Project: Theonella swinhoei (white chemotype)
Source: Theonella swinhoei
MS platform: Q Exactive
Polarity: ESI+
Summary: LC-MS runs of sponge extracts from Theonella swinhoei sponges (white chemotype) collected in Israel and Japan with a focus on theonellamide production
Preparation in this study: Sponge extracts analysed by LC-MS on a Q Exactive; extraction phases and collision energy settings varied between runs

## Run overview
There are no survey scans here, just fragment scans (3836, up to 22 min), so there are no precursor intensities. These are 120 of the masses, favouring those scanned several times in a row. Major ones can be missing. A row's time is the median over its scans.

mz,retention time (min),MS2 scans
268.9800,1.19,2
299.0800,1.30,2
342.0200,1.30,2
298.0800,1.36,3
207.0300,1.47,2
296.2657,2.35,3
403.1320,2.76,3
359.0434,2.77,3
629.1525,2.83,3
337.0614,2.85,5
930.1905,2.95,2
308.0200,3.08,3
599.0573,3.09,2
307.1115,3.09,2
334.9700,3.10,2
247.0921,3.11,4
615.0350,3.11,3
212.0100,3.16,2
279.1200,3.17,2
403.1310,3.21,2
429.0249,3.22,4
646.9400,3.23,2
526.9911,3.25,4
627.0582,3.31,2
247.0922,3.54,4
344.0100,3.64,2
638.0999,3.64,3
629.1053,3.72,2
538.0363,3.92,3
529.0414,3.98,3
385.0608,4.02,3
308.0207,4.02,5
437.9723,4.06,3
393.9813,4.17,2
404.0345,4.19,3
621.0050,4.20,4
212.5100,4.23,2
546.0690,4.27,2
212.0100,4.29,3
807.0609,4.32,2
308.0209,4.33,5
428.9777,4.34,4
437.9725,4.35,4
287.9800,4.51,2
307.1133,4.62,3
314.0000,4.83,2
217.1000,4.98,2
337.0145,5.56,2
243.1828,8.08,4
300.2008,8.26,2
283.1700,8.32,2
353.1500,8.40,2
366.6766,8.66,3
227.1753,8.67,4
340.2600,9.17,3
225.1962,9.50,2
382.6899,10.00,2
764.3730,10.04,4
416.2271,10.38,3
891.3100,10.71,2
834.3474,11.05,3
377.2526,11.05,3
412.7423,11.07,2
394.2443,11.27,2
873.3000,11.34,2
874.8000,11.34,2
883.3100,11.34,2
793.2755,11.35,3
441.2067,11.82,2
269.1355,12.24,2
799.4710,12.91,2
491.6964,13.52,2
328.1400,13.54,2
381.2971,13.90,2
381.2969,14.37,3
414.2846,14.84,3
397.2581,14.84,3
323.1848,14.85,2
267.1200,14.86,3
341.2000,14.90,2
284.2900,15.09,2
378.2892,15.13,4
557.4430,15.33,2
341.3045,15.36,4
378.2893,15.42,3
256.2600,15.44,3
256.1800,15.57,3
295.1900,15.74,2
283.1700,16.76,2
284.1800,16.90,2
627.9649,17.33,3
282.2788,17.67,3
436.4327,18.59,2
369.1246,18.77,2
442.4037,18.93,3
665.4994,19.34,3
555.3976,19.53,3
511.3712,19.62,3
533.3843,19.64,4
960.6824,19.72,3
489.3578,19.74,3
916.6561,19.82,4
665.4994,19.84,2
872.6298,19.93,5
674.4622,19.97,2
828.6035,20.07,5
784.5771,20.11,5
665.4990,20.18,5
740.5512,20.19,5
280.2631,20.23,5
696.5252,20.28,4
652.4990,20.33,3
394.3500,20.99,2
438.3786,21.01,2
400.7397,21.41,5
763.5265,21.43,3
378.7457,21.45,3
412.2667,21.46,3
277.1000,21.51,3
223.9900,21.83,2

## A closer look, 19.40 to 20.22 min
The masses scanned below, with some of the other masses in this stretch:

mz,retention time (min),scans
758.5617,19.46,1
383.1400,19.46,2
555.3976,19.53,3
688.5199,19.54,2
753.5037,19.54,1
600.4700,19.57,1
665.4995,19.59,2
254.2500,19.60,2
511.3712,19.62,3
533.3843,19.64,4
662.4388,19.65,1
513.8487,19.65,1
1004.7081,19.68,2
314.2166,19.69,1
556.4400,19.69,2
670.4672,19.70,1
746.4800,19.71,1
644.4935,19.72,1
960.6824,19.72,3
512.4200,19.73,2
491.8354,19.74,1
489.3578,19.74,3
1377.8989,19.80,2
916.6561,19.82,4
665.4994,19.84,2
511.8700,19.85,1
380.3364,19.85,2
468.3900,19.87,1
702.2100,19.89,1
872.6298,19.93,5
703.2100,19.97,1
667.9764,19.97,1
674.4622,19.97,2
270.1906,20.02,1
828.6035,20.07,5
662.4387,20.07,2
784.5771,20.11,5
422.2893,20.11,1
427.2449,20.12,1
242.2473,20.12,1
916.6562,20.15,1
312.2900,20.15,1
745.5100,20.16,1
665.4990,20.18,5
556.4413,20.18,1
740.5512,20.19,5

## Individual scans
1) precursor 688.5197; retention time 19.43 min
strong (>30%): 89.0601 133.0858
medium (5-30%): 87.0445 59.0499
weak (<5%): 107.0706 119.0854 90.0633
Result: Likely formula C34H70O12 ([M+NH4]+, ion C34H74NO12+). Likely class: Organooxygen compounds.
Peaks: 59.0499: C3H7O+; 87.0445: C4H7O2+; 89.0601: C4H9O2+; 107.0706: C4H11O3+; 119.0854: C9H11+; 133.0858: C6H13O3+
Candidates for C34H70O12 [M+NH4]+, with the chance of each: 36% CCCCCCCCCCCCOCCOCCOCCOCCOCCOCCOCCOCCOCCOCCOCCO; 4% CCCCCCCCCCC(C)OCCOCCOCCOCCOCCOCCOCCOCCOCCOCCOCCO (in silico); 60% other

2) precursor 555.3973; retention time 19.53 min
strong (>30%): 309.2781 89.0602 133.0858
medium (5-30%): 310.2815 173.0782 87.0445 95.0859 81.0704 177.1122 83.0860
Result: Fragments with one fitting formula: 95.0859 C7H11+, 89.0602 C4H9O2+, 87.0445 C4H7O2+, 83.0860 C6H11+, 81.0704 C6H9+. Formula: undetermined. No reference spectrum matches.

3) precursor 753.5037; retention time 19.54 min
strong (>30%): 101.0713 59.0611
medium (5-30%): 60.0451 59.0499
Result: Fragments with one fitting formula: 101.0713 C4H9N2O+, 60.0451 C2H6NO+, 59.0611 C2H7N2+, 59.0499 C3H7O+. Tentative formulas, best first: C44H69N2O8+ 0.25. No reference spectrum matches.

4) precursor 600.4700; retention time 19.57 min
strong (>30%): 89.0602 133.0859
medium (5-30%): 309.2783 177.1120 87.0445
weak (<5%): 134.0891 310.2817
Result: Likely Polidocanol, CCCCCCCCCCCCOCCOCCOCCOCCOCCOCCOCCOCCOCCO or a close isomer (C30H62O10, [M+NH4]+). Likely class: Organooxygen compounds.
Peaks: 87.0445: C4H7O2+; 89.0602: C4H9O2+; 133.0859: C6H13O3+; 177.1120: C8H17O4+

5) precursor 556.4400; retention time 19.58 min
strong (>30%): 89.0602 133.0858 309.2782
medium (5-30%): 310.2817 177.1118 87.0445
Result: Likely Octaethylene glycol monododecyl ether, CCCCCCCCCCCCOCCOCCOCCOCCOCCOCCOCCOCCO or a close isomer (C28H58O9, [M+NH4]+). Likely class: Organooxygen compounds.
Peaks: 87.0445: C4H7O2+; 89.0602: C4H9O2+; 133.0858: C6H13O3+; 177.1118: C8H17O4+

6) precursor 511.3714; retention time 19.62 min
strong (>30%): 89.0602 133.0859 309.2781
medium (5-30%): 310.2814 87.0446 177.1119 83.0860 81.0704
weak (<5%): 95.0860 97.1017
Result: Fragments with one fitting formula: 89.0602 C4H9O2+, 87.0446 C4H7O2+, 83.0860 C6H11+, 81.0704 C6H9+. Formula: undetermined. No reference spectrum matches.

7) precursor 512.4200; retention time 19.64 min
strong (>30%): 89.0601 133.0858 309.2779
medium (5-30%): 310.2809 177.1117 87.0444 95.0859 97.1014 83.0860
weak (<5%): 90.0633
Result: Fragments with one fitting formula: 97.1014 C7H13+, 95.0859 C7H11+, 89.0601 C4H9O2+, 87.0444 C4H7O2+, 83.0860 C6H11+. Formula: undetermined. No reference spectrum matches.

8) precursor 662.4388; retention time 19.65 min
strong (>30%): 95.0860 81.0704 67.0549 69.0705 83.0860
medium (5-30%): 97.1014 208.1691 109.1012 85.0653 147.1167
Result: Ion formula probably C34H65NO9P+.
Peaks: 67.0549: C5H7+; 69.0705: C5H9+; 81.0704: C6H9+; 83.0860: C6H11+; 85.0653: C5H9O+; 95.0860: C7H11+; 97.1014: C7H13+; 109.1012: C8H13+; 147.1167: C11H15+

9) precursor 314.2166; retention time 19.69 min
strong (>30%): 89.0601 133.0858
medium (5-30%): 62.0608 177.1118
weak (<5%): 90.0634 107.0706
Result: Likely formula C13H28O7 ([M+NH4]+, ion C13H32NO7+).
Peaks: 89.0601: C4H9O2+; 107.0706: C4H11O3+; 133.0858: C6H13O3+
Candidates for C13H28O7 [M+NH4]+, with the chance of each: 23% hexaethylene glycol monomethyl ether, COCCOCCOCCOCCOCCOCCO; 77% other

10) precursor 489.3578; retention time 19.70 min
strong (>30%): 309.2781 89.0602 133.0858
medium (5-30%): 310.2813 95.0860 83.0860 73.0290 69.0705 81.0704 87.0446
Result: Fragments with one fitting formula: 95.0860 C7H11+, 89.0602 C4H9O2+, 87.0446 C4H7O2+, 83.0860 C6H11+, 81.0704 C6H9+, 73.0290 C3H5O2+, 69.0705 C5H9+. Formula: undetermined. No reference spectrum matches.

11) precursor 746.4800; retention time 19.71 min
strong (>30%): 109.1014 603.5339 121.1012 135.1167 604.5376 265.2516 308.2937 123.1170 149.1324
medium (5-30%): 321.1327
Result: Fragments with one fitting formula: 123.1170 C9H15+, 121.1012 C9H13+, 109.1014 C8H13+. Formula: undetermined. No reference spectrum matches.

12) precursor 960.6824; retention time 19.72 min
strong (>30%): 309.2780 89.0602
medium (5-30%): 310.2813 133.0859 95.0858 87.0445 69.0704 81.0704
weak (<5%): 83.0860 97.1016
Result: Fragments with one fitting formula: 95.0858 C7H11+, 89.0602 C4H9O2+, 87.0445 C4H7O2+, 81.0704 C6H9+, 69.0704 C5H9+. Formula: undetermined. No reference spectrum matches.

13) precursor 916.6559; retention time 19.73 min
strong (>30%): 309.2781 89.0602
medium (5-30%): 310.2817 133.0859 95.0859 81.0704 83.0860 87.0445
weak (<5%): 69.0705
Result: Ion formula probably C46H94NO16+.

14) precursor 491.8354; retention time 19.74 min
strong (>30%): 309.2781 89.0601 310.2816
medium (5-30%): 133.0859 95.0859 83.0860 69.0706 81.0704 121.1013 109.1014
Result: Fragments with one fitting formula: 133.0859 C6H13O3+, 121.1013 C9H13+, 109.1014 C8H13+, 95.0859 C7H11+, 89.0601 C4H9O2+, 83.0860 C6H11+, 81.0704 C6H9+, 69.0706 C5H9+. Formula: undetermined. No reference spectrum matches.

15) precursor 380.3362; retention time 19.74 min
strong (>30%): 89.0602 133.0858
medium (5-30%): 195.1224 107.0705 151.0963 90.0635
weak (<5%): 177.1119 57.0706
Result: Tentatively 3,6,9,12-Tetraoxatetracosan-1-ol, CCCCCCCCCCCCOCCOCCOCCOCCO or a related isomer (C20H42O5, [M+NH4]+). Likely class: Organooxygen compounds.
Peaks: 57.0706: C4H9+; 107.0705: C4H11O3+; 151.0963: C6H15O4+

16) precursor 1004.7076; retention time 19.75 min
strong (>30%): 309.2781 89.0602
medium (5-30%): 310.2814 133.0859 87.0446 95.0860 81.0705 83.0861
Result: Fragments with one fitting formula: 95.0860 C7H11+, 89.0602 C4H9O2+, 87.0446 C4H7O2+, 83.0861 C6H11+, 81.0705 C6H9+. Formula: undetermined. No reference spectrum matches.

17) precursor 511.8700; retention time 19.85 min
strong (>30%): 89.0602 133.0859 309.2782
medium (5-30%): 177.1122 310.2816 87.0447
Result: Fragments with one fitting formula: 133.0859 C6H13O3+, 89.0602 C4H9O2+, 87.0447 C4H7O2+. Formula: undetermined. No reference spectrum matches.

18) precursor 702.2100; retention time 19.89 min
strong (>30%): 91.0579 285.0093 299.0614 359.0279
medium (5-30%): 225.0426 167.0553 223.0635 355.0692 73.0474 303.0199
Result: Reads as siloxane background ion.

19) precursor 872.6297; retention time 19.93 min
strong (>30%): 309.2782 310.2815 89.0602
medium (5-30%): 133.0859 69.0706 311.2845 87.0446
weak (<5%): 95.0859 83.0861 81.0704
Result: Likely formula C44H86O15 ([M+NH4]+, ion C44H90NO15+).

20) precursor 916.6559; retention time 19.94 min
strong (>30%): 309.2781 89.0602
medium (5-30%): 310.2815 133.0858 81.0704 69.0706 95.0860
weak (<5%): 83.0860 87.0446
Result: Ion formula probably C46H94NO16+.

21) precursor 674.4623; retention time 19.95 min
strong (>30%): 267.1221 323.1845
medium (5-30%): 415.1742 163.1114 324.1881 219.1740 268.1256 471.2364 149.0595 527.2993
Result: Formula: undetermined. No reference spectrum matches.

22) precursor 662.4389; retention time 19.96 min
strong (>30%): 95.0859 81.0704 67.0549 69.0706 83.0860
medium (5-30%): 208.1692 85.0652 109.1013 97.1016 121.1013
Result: Ion formula probably C34H65NO9P+.
Peaks: 67.0549: C5H7+; 69.0706: C5H9+; 81.0704: C6H9+; 83.0860: C6H11+; 85.0652: C5H9O+; 95.0859: C7H11+; 97.1016: C7H13+; 109.1013: C8H13+; 121.1013: C9H13+

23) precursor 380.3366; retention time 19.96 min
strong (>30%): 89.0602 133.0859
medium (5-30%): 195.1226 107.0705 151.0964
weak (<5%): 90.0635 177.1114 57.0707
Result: Tentatively 3,6,9,12-Tetraoxatetracosan-1-ol, CCCCCCCCCCCCOCCOCCOCCOCCO or a related isomer (C20H42O5, [M+NH4]+). Likely class: Organooxygen compounds.
Peaks: 57.0707: C4H9+; 107.0705: C4H11O3+; 151.0964: C6H15O4+; 195.1226: C8H19O5+

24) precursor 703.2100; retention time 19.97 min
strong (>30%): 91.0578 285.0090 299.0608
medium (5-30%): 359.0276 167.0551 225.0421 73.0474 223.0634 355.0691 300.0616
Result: Reads as siloxane background ion.

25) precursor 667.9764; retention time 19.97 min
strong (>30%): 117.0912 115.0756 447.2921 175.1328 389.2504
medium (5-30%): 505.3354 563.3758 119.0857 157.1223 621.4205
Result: Fragments with one fitting formula: 119.0857 C9H11+, 117.0912 C6H13O2+, 115.0756 C6H11O2+. Formula: undetermined. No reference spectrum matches.

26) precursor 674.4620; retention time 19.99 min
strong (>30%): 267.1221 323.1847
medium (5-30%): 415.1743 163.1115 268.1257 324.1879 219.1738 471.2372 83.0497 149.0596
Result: Fragments with one fitting formula: 83.0497 C5H7O+. Formula: undetermined. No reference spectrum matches.

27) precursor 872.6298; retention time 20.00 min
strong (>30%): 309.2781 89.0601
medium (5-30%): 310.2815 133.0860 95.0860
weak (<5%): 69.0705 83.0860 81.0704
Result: Likely formula C44H86O15 ([M+NH4]+, ion C44H90NO15+).

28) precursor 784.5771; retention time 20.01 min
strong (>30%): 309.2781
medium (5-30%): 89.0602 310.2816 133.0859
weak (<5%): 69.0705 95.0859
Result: Likely formula C40H78O13 ([M+NH4]+, ion C40H82NO13+).

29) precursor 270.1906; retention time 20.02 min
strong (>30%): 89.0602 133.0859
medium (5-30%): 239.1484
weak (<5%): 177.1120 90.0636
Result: Tentatively 2,5,8,11,14-Pentaoxahexadecan-16-ol, COCCOCCOCCOCCOCCO or a related isomer (C11H24O6, [M+NH4]+). Likely class: Organooxygen compounds.
Peaks: 89.0602: C4H9O2+; 133.0859: C6H13O3+; 177.1120: C8H17O4+
Candidates for C11H24O6 [M+NH4]+, with the chance of each: 41% 2,5,8,11,14-Pentaoxahexadecan-16-ol, COCCOCCOCCOCCOCCO; 59% other

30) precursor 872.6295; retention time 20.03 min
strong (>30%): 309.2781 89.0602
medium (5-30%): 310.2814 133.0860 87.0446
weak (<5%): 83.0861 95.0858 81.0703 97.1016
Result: Likely formula C44H86O15 ([M+NH4]+, ion C44H90NO15+).

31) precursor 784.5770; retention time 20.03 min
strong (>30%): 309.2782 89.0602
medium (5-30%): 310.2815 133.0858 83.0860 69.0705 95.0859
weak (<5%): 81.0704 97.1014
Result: Likely formula C40H78O13 ([M+NH4]+, ion C40H82NO13+).

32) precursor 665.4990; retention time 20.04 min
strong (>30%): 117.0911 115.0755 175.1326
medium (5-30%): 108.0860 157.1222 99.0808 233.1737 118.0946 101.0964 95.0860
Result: Fragments with one fitting formula: 117.0911 C6H13O2+, 115.0755 C6H11O2+, 101.0964 C6H13O+, 99.0808 C6H11O+, 95.0860 C7H11+. Formula: undetermined. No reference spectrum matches.

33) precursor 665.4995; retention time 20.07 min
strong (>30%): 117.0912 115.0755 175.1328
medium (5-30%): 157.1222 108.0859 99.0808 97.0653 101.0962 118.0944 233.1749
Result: Fragments with one fitting formula: 117.0912 C6H13O2+, 115.0755 C6H11O2+, 101.0962 C6H13O+, 99.0808 C6H11O+, 97.0653 C6H9O+. Formula: undetermined. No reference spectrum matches.

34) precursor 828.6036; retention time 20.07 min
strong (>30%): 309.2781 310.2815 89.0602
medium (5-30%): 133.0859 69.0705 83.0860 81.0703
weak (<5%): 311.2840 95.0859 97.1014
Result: The ion is C42H86NO14+.

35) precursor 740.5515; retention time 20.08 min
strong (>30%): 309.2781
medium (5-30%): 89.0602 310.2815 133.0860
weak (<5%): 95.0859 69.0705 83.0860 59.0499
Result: Likely formula C38H74O12 ([M+NH4]+, ion C38H78NO12+).

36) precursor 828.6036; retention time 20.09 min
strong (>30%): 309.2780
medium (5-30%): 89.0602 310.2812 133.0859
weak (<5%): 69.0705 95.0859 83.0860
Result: The ion is C42H86NO14+.

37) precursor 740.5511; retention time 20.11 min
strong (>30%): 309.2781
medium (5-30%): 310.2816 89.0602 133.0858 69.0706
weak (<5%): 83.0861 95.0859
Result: Likely formula C38H74O12 ([M+NH4]+, ion C38H78NO12+).

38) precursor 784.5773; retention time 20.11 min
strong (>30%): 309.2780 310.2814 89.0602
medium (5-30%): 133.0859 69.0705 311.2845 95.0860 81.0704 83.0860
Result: Likely formula C40H78O13 ([M+NH4]+, ion C40H82NO13+).

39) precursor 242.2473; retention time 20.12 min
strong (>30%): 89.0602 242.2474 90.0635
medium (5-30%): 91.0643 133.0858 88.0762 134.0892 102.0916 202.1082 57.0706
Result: Fragments with one fitting formula: 102.0916 C5H12NO+, 88.0762 C4H10NO+. Formula: undetermined. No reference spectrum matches.

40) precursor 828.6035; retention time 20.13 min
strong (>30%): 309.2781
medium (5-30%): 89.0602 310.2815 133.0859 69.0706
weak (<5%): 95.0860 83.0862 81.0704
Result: The ion is C42H86NO14+.

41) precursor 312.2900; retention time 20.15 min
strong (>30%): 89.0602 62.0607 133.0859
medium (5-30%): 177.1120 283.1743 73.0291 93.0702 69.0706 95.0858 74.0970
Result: NAE 17:1, C19H37NO2, [M+H]+; N-acylethanolamine by its class-specific fragments. Double-bond position and branching are not determined.
Peaks: 62.0607: C2H8NO+; 69.0706: C5H9+; 73.0291: C3H5O2+; 74.0970: C4H12N+; 93.0702: C7H9+; 95.0858: C7H11+

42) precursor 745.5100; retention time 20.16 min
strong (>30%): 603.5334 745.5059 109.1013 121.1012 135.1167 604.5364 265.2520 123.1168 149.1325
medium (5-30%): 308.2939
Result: Fragments with one fitting formula: 123.1168 C9H15+, 121.1012 C9H13+, 109.1013 C8H13+. Formula: undetermined. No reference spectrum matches.

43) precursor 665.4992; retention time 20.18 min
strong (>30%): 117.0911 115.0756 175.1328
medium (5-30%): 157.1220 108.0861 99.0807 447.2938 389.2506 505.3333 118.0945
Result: Fragments with one fitting formula: 117.0911 C6H13O2+, 115.0756 C6H11O2+, 99.0807 C6H11O+. Formula: undetermined. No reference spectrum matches.

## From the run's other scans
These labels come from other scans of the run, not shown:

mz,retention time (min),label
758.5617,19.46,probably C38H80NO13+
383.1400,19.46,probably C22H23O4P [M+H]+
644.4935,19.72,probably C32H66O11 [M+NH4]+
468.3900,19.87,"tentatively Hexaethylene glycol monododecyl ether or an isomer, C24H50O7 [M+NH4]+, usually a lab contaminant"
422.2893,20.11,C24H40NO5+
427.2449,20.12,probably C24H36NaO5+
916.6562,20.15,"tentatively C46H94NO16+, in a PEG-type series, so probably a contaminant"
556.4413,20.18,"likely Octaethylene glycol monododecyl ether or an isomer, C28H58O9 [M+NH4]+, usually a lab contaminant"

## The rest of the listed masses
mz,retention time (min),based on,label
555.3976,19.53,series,"likely an ethoxylated polymer, in a series with steps of C2H4O"
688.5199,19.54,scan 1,probably C34H70O12 [M+NH4]+
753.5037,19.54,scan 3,unassigned
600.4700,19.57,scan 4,"likely Polidocanol or an isomer, C30H62O10 [M+NH4]+, usually a lab contaminant"
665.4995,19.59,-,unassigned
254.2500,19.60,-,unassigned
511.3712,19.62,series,"likely an ethoxylated polymer, in a series with steps of C2H4O"
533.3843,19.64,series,"likely an ethoxylated polymer, in a series with steps of C2H4O"
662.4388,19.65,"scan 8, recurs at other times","tentatively C34H65NO9P+ (perhaps background, or a peak's tail)"
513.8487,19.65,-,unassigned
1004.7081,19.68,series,"likely an ethoxylated polymer, in a series with steps of C2H4O"
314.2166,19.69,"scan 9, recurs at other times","probably C13H28O7 [M+NH4]+ (perhaps background, or a peak's tail)"
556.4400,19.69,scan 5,"likely Octaethylene glycol monododecyl ether or an isomer, C28H58O9 [M+NH4]+, usually a lab contaminant"
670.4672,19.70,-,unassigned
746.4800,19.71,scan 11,unassigned
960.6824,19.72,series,"likely an ethoxylated polymer, in a series with steps of C2H4O"
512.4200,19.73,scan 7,unassigned
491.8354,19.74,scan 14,unassigned
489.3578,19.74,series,"likely an ethoxylated polymer, in a series with steps of C2H4O"
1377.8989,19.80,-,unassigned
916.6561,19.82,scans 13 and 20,"tentatively C46H94NO16+, in a PEG-type series, so probably a contaminant"
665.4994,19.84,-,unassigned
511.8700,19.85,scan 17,unassigned
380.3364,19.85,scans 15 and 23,"tentatively 3,6,9,12-Tetraoxatetracosan-1-ol or an isomer, C20H42O5 [M+NH4]+, usually a lab contaminant"
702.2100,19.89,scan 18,probably a siloxane background ion
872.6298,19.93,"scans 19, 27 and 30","probably C44H86O15 [M+NH4]+, in a PEG-type series, so probably a contaminant"
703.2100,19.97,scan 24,probably a siloxane background ion
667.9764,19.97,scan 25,unassigned
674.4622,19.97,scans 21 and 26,unassigned
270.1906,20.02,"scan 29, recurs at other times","tentatively 2,5,8,11,14-Pentaoxahexadecan-16-ol or an isomer, C11H24O6 [M+NH4]+, usually a lab contaminant (perhaps background, or a peak's tail)"
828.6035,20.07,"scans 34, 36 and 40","probably C42H86NO14+, in a PEG-type series, so probably a contaminant"
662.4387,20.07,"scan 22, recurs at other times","tentatively C34H65NO9P+ (perhaps background, or a peak's tail)"
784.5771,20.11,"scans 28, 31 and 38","probably C40H78O13 [M+NH4]+, in a PEG-type series, so probably a contaminant"
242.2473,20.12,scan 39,unassigned
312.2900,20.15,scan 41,"NAE 17:1, C19H37NO2 [M+H]+"
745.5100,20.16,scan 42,unassigned
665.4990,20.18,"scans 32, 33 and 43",unassigned
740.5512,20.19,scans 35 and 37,"probably C38H74O12 [M+NH4]+, in a PEG-type series, so probably a contaminant"